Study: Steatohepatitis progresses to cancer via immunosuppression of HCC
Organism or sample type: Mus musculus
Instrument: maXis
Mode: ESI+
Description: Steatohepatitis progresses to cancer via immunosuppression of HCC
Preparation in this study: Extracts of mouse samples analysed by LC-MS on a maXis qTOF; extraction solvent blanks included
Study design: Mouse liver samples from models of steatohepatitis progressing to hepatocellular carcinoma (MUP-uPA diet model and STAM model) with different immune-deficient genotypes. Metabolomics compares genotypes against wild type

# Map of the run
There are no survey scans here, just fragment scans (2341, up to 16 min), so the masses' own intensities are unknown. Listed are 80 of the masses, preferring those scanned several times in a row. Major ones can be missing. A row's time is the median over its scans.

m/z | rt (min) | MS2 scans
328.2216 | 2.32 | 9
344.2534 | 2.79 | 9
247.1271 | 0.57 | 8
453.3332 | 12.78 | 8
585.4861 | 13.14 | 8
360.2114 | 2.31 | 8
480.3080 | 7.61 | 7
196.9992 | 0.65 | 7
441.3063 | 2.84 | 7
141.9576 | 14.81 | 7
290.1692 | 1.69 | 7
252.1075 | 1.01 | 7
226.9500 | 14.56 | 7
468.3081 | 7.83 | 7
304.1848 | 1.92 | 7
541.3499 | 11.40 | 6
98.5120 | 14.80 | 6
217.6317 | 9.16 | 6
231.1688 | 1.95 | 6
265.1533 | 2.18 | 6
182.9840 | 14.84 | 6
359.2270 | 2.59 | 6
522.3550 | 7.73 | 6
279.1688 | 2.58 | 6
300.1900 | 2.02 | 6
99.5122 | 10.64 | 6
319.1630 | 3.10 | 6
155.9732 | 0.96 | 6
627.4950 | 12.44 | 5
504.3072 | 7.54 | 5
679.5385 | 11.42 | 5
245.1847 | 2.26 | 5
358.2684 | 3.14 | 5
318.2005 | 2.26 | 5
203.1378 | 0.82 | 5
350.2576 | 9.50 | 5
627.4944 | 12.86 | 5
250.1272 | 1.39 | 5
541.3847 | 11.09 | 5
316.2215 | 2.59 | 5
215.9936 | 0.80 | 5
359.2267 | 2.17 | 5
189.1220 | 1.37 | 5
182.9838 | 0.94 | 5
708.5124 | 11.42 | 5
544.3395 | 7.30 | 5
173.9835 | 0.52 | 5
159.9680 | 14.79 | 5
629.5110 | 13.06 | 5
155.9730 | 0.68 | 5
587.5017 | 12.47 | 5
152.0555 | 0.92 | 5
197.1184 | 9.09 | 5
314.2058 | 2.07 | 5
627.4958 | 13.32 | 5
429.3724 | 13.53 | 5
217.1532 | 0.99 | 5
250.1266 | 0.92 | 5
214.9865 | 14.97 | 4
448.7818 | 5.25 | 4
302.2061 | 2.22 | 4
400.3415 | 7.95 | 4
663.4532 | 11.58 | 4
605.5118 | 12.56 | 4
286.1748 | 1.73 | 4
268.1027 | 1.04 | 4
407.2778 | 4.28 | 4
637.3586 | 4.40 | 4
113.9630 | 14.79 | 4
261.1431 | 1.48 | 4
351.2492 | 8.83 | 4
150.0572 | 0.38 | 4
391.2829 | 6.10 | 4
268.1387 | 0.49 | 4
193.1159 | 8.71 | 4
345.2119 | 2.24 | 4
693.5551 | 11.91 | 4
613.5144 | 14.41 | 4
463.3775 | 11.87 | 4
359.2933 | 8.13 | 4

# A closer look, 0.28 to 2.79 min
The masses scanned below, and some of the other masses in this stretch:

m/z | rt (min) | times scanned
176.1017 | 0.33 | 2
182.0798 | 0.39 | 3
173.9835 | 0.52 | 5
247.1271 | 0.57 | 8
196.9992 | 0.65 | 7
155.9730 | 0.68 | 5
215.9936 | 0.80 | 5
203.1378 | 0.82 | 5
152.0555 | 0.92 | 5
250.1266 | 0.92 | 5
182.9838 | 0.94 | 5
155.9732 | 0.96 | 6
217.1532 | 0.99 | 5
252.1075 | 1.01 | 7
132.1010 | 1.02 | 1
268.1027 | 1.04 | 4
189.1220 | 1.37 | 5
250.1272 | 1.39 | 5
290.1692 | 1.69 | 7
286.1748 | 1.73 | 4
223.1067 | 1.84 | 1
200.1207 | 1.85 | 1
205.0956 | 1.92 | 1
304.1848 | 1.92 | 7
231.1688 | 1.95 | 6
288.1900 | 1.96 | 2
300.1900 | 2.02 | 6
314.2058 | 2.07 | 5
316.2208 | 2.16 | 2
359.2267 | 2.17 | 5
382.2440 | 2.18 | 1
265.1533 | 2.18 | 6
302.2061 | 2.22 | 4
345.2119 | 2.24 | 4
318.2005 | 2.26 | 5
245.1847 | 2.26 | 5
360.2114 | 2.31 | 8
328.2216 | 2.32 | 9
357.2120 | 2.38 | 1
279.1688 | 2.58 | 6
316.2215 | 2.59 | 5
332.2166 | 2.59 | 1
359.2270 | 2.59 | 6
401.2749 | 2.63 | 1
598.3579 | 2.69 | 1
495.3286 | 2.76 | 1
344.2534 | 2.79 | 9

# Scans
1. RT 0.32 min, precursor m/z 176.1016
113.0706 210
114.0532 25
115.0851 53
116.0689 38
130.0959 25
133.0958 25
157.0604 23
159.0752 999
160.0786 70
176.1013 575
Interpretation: Citrulline, C6H13N3O3, [M+H]+, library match (level 2). SMILES NC(=O)NCCCC(N)C(=O)O A positional isomer or stereoisomer could give the same spectrum.
Peaks:
113.0706: C5H9N2O+ loss of CH5NO2
114.0532: C5H8NO2+ loss of CH6N2O
115.0851: C5H11N2O+ loss of CH3NO2
116.0689: C5H10NO2+ from *CCCC(N)C(=O)O
130.0959: C5H12N3O+ loss of CH2O2
133.0958: C5H13N2O2+ loss of HNCO
159.0752: C6H11N2O3+ loss of NH3
176.1013: precursor

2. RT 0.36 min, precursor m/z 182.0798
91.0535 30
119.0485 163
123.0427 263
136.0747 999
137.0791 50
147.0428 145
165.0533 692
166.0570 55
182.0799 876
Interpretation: [M+H]+, C9H11NO3, NC(Cc1ccc(O)cc1)C(=O)O, Tyrosine [level 2] A positional isomer or stereoisomer could give the same spectrum.
Peaks:
91.0535: C7H7+ loss of C2H5NO3
119.0485: C8H7O+ loss of CH5NO2
123.0427: C7H7O2+ loss of C2H5NO
136.0747: C8H10NO+ loss of CH2O2
147.0428: C9H7O2+ loss of H2O + NH3
165.0533: C9H9O3+ loss of NH3
182.0799: precursor

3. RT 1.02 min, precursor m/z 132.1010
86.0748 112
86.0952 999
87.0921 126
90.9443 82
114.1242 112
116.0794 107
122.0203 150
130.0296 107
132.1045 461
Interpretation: C6H14NO2+; most likely C6H13NO2 as [M+H]+. No structure assigned.
Peaks:
86.0952: C5H12N+ loss of CH2O2
Chance of each structure for C6H13NO2 [M+H]+:
Isoleucine, CCC(C)C(N)C(=O)O (0.18)
Leucine, CC(C)CC(N)C(=O)O (0.05)
none of these (0.77)

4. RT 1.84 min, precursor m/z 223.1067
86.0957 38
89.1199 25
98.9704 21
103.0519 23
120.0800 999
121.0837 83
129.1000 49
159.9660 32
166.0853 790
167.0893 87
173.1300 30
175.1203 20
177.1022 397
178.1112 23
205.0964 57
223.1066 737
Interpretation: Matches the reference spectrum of Glycyl-L-phenylalanine. Formula C11H14N2O3, ion [M+H]+, structure NCC(=O)NC(Cc1ccccc1)C(=O)O. Isomers are not excluded.
Peaks:
103.0519: C8H7+
120.0800: C8H10N+ phenylalanine immonium
166.0853: C9H12NO2+ from *NC(Cc1ccccc1)C(=O)O
177.1022: C10H13N2O+ loss of CH2O2
205.0964: C11H13N2O2+ loss of H2O
223.1066: precursor

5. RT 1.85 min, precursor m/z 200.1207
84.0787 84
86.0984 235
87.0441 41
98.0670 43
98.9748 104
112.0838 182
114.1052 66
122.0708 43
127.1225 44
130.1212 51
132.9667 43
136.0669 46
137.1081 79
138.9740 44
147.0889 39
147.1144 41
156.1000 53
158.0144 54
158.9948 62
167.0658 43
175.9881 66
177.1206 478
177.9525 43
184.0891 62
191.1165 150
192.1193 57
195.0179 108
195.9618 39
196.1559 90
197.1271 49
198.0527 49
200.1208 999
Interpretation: By mass alone: 137.1081 C8H13N2+, 127.1225 C7H15N2+, 84.0787 C5H10N+. Often a marker: 84.0787 (lysine or pipecolate immonium); isomers are possible.

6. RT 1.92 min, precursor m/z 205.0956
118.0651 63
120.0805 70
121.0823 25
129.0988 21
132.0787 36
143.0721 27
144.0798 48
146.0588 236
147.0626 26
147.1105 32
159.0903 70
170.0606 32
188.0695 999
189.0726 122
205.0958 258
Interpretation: C11H12N2O2, seen as [M+H]+. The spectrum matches Tryptophan, NC(Cc1c[nH]c2ccccc12)C(=O)O (MSI level 2). Alternative with the same formula: O=C(O)CNCc1c[nH]c2ccccc12.
Peaks:
118.0651: C8H8N+ loss of C3H5NO2
132.0787: C9H10N+ loss of C2H3NO2
144.0798: C10H10N+ loss of CH3NO2
146.0588: C9H8NO+ loss of C2H5NO
159.0903: C10H11N2+ loss of CH2O2
170.0606: C11H8NO+ loss of H2O + NH3
188.0695: C11H10NO2+ loss of NH3
205.0958: precursor

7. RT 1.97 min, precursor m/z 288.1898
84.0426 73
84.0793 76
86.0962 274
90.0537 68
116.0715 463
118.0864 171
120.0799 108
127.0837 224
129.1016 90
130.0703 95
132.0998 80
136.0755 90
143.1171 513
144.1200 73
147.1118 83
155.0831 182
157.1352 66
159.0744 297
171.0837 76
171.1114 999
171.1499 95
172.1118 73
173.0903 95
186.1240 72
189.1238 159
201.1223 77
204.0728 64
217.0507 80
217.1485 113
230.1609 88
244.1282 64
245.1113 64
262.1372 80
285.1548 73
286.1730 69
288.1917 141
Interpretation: C13H26N3O4+; most likely C13H25N3O4 as [M+H]+. No structure assigned.
Peaks:
84.0426: C4H6NO+
84.0793: C5H10N+
86.0962: C5H12N+
90.0537: C3H8NO2+
116.0715: C5H10NO2+
118.0864: C5H12NO2+
120.0799: C8H10N+
129.1016: C6H13N2O+
132.0998: C6H14NO2+
136.0755: C8H10NO+
143.1171: C7H15N2O+
147.1118: C6H15N2O2+
155.0831: C12H11+
159.0744: C6H11N2O3+
171.1114: C8H15N2O2+
171.1499: C9H19N2O+
172.1118: C12H14N+
173.0903: C7H13N2O3+
189.1238: C8H17N2O3+ loss of C5H9NO
201.1223: C9H17N2O3+ loss of C4H9NO
244.1282: C10H18N3O4+ loss of C3H8
288.1917: precursor
Chance of each structure for C13H25N3O4 [M+H]+:
Gly-Leu-Val, CC(C)CC(NC(=O)CN)C(=O)NC(C(=O)O)C(C)C (0.06)
Gly-Ile-Val, CCC(C)C(NC(=O)CN)C(=O)NC(C(=O)O)C(C)C (0.04)
none of these (0.90)

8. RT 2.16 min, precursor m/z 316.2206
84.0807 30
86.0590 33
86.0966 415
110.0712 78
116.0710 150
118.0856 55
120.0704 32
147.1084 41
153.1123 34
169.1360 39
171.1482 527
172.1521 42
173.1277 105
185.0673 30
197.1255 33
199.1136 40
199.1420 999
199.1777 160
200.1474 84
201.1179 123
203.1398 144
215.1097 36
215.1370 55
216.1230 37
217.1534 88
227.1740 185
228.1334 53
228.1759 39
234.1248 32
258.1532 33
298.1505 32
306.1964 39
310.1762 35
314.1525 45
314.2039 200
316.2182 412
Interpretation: C15H30N3O4+; most likely C15H29N3O4 as [M+H]+. No structure assigned.
Peaks:
86.0966: C5H12N+
110.0712: C5H8N3+
116.0710: C5H10NO2+
118.0856: C5H12NO2+
171.1482: C9H19N2O+
173.1277: C8H17N2O2+
199.1420: C10H19N2O2+
199.1777: C11H23N2O+
215.1370: C10H19N2O3+
217.1534: C10H21N2O3+ loss of C5H9NO
227.1740: C12H23N2O2+ loss of C3H7NO2
228.1334: C10H18N3O3+ loss of C5H12O
316.2182: precursor

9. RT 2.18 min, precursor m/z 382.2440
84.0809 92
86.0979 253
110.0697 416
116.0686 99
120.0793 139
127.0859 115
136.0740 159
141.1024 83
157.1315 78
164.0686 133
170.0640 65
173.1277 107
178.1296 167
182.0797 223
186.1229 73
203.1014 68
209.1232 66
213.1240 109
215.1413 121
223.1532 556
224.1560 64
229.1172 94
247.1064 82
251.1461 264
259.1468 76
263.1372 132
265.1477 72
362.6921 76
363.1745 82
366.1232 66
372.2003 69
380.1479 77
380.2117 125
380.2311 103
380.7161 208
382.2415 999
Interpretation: Tentative composition C18H32N5O4+.
Peaks:
84.0809: C5H10N+
110.0697: C5H8N3+
120.0793: C8H10N+
127.0859: C6H11N2O+
136.0740: C8H10NO+
141.1024: C7H13N2O+
164.0686: C9H10NO2+
173.1277: C8H17N2O2+
178.1296: C5H16N5O2+
182.0797: C9H12NO3+
186.1229: C8H16N3O2+
203.1014: C8H15N2O4+
209.1232: C6H17N4O4+
215.1413: C15H19O+
223.1532: C11H19N4O+
229.1172: C10H17N2O4+
251.1461: C12H19N4O2+
263.1372: C14H19N2O3+
382.2415: precursor
Chance of each structure for C18H31N5O4 [M+H]+:
CC(C)CC(NC(=O)C(CC(C)C)NC(=O)C(N)Cc1cnc[nH]1)C(=O)O (0.14)
CC(C)CC(N)C(=O)NC(Cc1cnc[nH]1)C(=O)NC(CC(C)C)C(=O)O (0.09)
CCC(C)C(NC(=O)C(NC(=O)C(N)Cc1cnc[nH]1)C(C)CC)C(=O)O (0.06)
CCC(C)C(NC(=O)C(N)Cc1cnc[nH]1)C(=O)NC(CC(C)C)C(=O)O (0.05)
CCC(C)C(NC(=O)C(Cc1cnc[nH]1)NC(=O)C(N)CC(C)C)C(=O)O (0.05)
none of these (0.61)

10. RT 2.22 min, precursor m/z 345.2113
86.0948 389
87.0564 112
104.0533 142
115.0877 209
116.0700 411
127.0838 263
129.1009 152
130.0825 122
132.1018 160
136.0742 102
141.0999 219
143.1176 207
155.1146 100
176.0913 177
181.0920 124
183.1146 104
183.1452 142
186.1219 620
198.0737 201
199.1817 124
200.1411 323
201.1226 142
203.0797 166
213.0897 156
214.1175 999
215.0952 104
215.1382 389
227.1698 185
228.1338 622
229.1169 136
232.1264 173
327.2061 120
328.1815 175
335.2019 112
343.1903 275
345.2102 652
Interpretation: C15H29N4O5+; most likely C15H28N4O5 as [M+H]+. No structure assigned.
Peaks:
86.0948: C5H12N+
87.0564: C3H7N2O+
115.0877: C5H11N2O+
116.0700: C5H10NO2+
129.1009: C6H13N2O+
132.1018: C6H14NO2+
136.0742: C8H10NO+
141.0999: C7H13N2O+
143.1176: C7H15N2O+
176.0913: C7H14NO4+
181.0920: C4H13N4O4+
186.1219: C8H16N3O2+
198.0737: C9H12NO4+
200.1411: C14H18N+
201.1226: C9H17N2O3+
214.1175: C9H16N3O3+
215.1382: C10H19N2O3+
228.1338: C10H18N3O3+
229.1169: C10H17N2O4+
232.1264: C9H18N3O4+
328.1815: C15H26N3O5+ loss of NH3
345.2102: precursor
Chance of each structure for C15H28N4O5 [M+H]+:
Asn-Val-Ile, CCC(C)C(NC(=O)C(NC(=O)C(N)CC(N)=O)C(C)C)C(=O)O (0.07)
Asn-Val-Leu, CC(C)CC(NC(=O)C(NC(=O)C(N)CC(N)=O)C(C)C)C(=O)O (0.05)
Asn-Ile-Val, CCC(C)C(NC(=O)C(N)CC(N)=O)C(=O)NC(C(=O)O)C(C)C (0.03)
none of these (0.85)

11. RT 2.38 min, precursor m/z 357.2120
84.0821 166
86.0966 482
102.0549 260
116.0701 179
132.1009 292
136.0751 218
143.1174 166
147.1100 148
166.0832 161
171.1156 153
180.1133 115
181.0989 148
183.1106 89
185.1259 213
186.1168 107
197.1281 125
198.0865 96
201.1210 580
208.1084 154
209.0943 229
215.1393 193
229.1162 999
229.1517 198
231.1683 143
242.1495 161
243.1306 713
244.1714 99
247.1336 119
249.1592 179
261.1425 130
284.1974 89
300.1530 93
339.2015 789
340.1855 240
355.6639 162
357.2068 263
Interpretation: Tentative composition C16H29N4O5+.
Peaks:
84.0821: C5H10N+
86.0966: C5H12N+
102.0549: C4H8NO2+
116.0701: C5H10NO2+
132.1009: C6H14NO2+
136.0751: C8H10NO+
143.1174: C7H15N2O+
171.1156: C13H15+
180.1133: C9H14N3O+
181.0989: C14H13+
183.1106: C9H15N2O2+
185.1259: C9H17N2O2+
197.1281: C10H17N2O2+
198.0865: C8H12N3O3+
201.1210: C9H17N2O3+
215.1393: C10H19N2O3+
229.1162: C10H17N2O4+
229.1517: C11H21N2O3+
231.1683: C11H23N2O3+
242.1495: C11H20N3O3+
243.1306: C11H19N2O4+
249.1592: C14H21N2O2+
261.1425: C11H21N2O5+ loss of C5H8N2
284.1974: C14H26N3O3+ loss of C2H3NO2
300.1530: C13H22N3O5+ loss of C3H7N
339.2015: C16H27N4O4+ loss of H2O
340.1855: C16H26N3O5+ loss of NH3

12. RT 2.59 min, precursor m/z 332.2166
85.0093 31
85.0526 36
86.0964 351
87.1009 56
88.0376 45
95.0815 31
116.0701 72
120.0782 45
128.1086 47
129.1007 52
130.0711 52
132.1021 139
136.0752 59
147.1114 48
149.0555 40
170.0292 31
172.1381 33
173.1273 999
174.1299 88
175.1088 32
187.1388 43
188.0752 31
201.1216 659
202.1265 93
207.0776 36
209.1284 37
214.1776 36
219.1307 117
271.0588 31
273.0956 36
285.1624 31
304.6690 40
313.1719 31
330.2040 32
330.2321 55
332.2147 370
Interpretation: C15H30N3O5+; most likely C15H29N3O5 as [M+H]+. No structure assigned.
Peaks:
86.0964: C5H12N+
88.0376: C3H6NO2+
116.0701: C5H10NO2+
129.1007: C6H13N2O+
132.1021: C6H14NO2+
136.0752: C8H10NO+
147.1114: C6H15N2O2+
173.1273: C8H17N2O2+
201.1216: C9H17N2O3+
219.1307: C9H19N2O4+
332.2147: precursor
Chance of each structure for C15H29N3O5 [M+H]+:
Ser-Leu-Leu, CC(C)CC(NC(=O)C(CC(C)C)NC(=O)C(N)CO)C(=O)O (0.23)
Ser-Leu-Ile, CCC(C)C(NC(=O)C(CC(C)C)NC(=O)C(N)CO)C(=O)O (0.09)
Ser-Ile-Leu, CCC(C)C(NC(=O)C(N)CO)C(=O)NC(CC(C)C)C(=O)O (0.07)
Ser-Ile-Ile, CCC(C)C(NC(=O)C(NC(=O)C(N)CO)C(C)CC)C(=O)O (0.05)
none of these (0.56)

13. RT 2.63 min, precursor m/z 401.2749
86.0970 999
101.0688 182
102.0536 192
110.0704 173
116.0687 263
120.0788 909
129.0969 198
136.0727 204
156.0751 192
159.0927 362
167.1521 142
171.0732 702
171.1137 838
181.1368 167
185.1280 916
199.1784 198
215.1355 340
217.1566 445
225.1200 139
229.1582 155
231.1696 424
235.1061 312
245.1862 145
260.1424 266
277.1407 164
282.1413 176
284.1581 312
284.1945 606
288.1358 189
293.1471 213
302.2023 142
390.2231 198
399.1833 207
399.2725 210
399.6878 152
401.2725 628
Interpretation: Tentative composition C19H37N4O5+. This spectrum alone may not be enough to confirm it.
Peaks:
86.0970: C5H12N+
101.0688: C4H9N2O+
102.0536: C4H8NO2+
110.0704: C5H8N3+
120.0788: C8H10N+
156.0751: C6H10N3O2+
167.1521: C10H19N2+
171.1137: C8H15N2O2+
185.1280: C9H17N2O2+
199.1784: C11H23N2O+
215.1355: C10H19N2O3+
217.1566: C15H21O+
229.1582: C16H21O+
231.1696: C11H23N2O3+
284.1581: C13H22N3O4+
284.1945: C14H26N3O3+
302.2023: C14H28N3O4+ loss of C5H9NO
401.2725: precursor

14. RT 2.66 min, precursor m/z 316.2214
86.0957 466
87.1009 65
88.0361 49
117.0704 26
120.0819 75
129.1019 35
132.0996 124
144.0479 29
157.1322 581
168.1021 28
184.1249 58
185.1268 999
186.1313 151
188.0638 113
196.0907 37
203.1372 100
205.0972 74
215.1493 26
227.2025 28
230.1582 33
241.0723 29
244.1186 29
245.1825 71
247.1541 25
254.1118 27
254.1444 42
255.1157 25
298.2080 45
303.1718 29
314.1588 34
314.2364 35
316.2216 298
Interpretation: C15H30N3O4+; most likely C15H29N3O4 as [M+H]+. No structure assigned.
Peaks:
86.0957: C5H12N+
120.0819: C8H10N+
132.0996: C6H14NO2+
157.1322: C8H17N2O+
185.1268: C9H17N2O2+
188.0638: C6H10N3O4+
203.1372: C9H19N2O3+
245.1825: C12H25N2O3+ loss of C3H5NO
298.2080: C15H28N3O3+ loss of H2O
316.2216: precursor

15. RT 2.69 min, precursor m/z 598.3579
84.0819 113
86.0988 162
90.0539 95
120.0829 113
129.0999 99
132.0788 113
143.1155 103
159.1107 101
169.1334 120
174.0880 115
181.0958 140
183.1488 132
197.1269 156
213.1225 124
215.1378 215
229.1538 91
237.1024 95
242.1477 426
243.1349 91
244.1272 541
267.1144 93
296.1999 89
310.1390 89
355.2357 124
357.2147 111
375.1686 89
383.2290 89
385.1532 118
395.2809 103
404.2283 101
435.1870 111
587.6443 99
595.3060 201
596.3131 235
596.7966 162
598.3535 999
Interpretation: Precursor loses C8H13NO5 to 395.2809. By mass alone: 90.0539 C3H8NO2+, 84.0819 C5H10N+. Often a marker: 84.0819 (lysine or pipecolate immonium); isomers are possible.

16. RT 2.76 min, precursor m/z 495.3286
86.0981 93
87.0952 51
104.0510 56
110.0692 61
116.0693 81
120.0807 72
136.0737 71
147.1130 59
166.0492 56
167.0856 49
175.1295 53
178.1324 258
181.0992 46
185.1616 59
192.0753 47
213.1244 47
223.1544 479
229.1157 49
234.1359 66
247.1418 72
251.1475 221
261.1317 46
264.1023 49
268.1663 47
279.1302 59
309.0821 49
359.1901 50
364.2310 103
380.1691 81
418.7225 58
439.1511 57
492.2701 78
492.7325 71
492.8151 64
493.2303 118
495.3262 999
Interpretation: By mass alone: 120.0807 C8H10N+, 116.0693 C5H10NO2+. Often a marker: 120.0807 (phenylalanine immonium); isomers are possible.

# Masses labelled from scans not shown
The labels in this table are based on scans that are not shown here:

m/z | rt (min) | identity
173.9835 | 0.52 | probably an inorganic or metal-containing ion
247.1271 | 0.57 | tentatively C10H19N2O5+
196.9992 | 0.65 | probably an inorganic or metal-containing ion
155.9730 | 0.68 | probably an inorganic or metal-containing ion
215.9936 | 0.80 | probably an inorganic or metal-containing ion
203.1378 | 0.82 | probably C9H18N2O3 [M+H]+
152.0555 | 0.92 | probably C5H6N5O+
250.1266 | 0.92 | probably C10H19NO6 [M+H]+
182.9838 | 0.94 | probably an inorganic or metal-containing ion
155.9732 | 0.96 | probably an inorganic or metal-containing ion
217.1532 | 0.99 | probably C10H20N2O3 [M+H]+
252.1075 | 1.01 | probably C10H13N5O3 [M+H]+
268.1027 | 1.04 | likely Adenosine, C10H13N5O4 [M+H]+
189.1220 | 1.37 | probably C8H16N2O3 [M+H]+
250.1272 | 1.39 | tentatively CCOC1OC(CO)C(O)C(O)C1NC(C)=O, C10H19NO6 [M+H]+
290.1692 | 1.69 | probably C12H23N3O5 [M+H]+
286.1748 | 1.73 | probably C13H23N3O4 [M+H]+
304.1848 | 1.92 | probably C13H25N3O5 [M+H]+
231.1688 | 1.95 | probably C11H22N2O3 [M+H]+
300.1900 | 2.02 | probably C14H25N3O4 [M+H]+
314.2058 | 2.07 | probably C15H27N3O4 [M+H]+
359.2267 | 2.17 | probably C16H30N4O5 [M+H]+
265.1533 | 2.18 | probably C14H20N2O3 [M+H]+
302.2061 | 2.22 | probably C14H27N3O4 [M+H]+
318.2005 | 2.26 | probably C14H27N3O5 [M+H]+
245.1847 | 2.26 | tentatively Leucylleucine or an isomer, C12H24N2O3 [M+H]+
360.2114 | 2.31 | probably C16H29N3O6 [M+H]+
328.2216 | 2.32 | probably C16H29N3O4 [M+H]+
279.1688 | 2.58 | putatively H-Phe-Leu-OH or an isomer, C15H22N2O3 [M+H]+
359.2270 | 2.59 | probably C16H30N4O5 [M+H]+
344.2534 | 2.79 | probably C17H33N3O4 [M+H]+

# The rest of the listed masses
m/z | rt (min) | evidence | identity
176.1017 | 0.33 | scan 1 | putatively Citrulline, C6H13N3O3 [M+H]+
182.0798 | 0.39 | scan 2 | putatively Tyrosine, C9H11NO3 [M+H]+
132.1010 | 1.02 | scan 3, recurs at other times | probably C6H13NO2 [M+H]+ (perhaps background, or a peak's tail)
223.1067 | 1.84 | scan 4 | putatively Glycyl-L-phenylalanine, C11H14N2O3 [M+H]+
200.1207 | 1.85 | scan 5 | not assigned
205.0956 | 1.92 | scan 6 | putatively Tryptophan or an isomer, C11H12N2O2 [M+H]+
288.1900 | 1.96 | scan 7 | probably C13H25N3O4 [M+H]+
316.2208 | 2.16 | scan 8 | probably C15H29N3O4 [M+H]+
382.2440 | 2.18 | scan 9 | tentatively C18H32N5O4+
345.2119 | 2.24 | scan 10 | probably C15H28N4O5 [M+H]+
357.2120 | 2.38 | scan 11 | tentatively C16H29N4O5+
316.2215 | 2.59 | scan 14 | probably C15H29N3O4 [M+H]+
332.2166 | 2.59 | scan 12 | probably C15H29N3O5 [M+H]+
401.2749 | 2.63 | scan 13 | tentatively C19H37N4O5+
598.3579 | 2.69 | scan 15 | not assigned
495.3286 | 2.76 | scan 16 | not assigned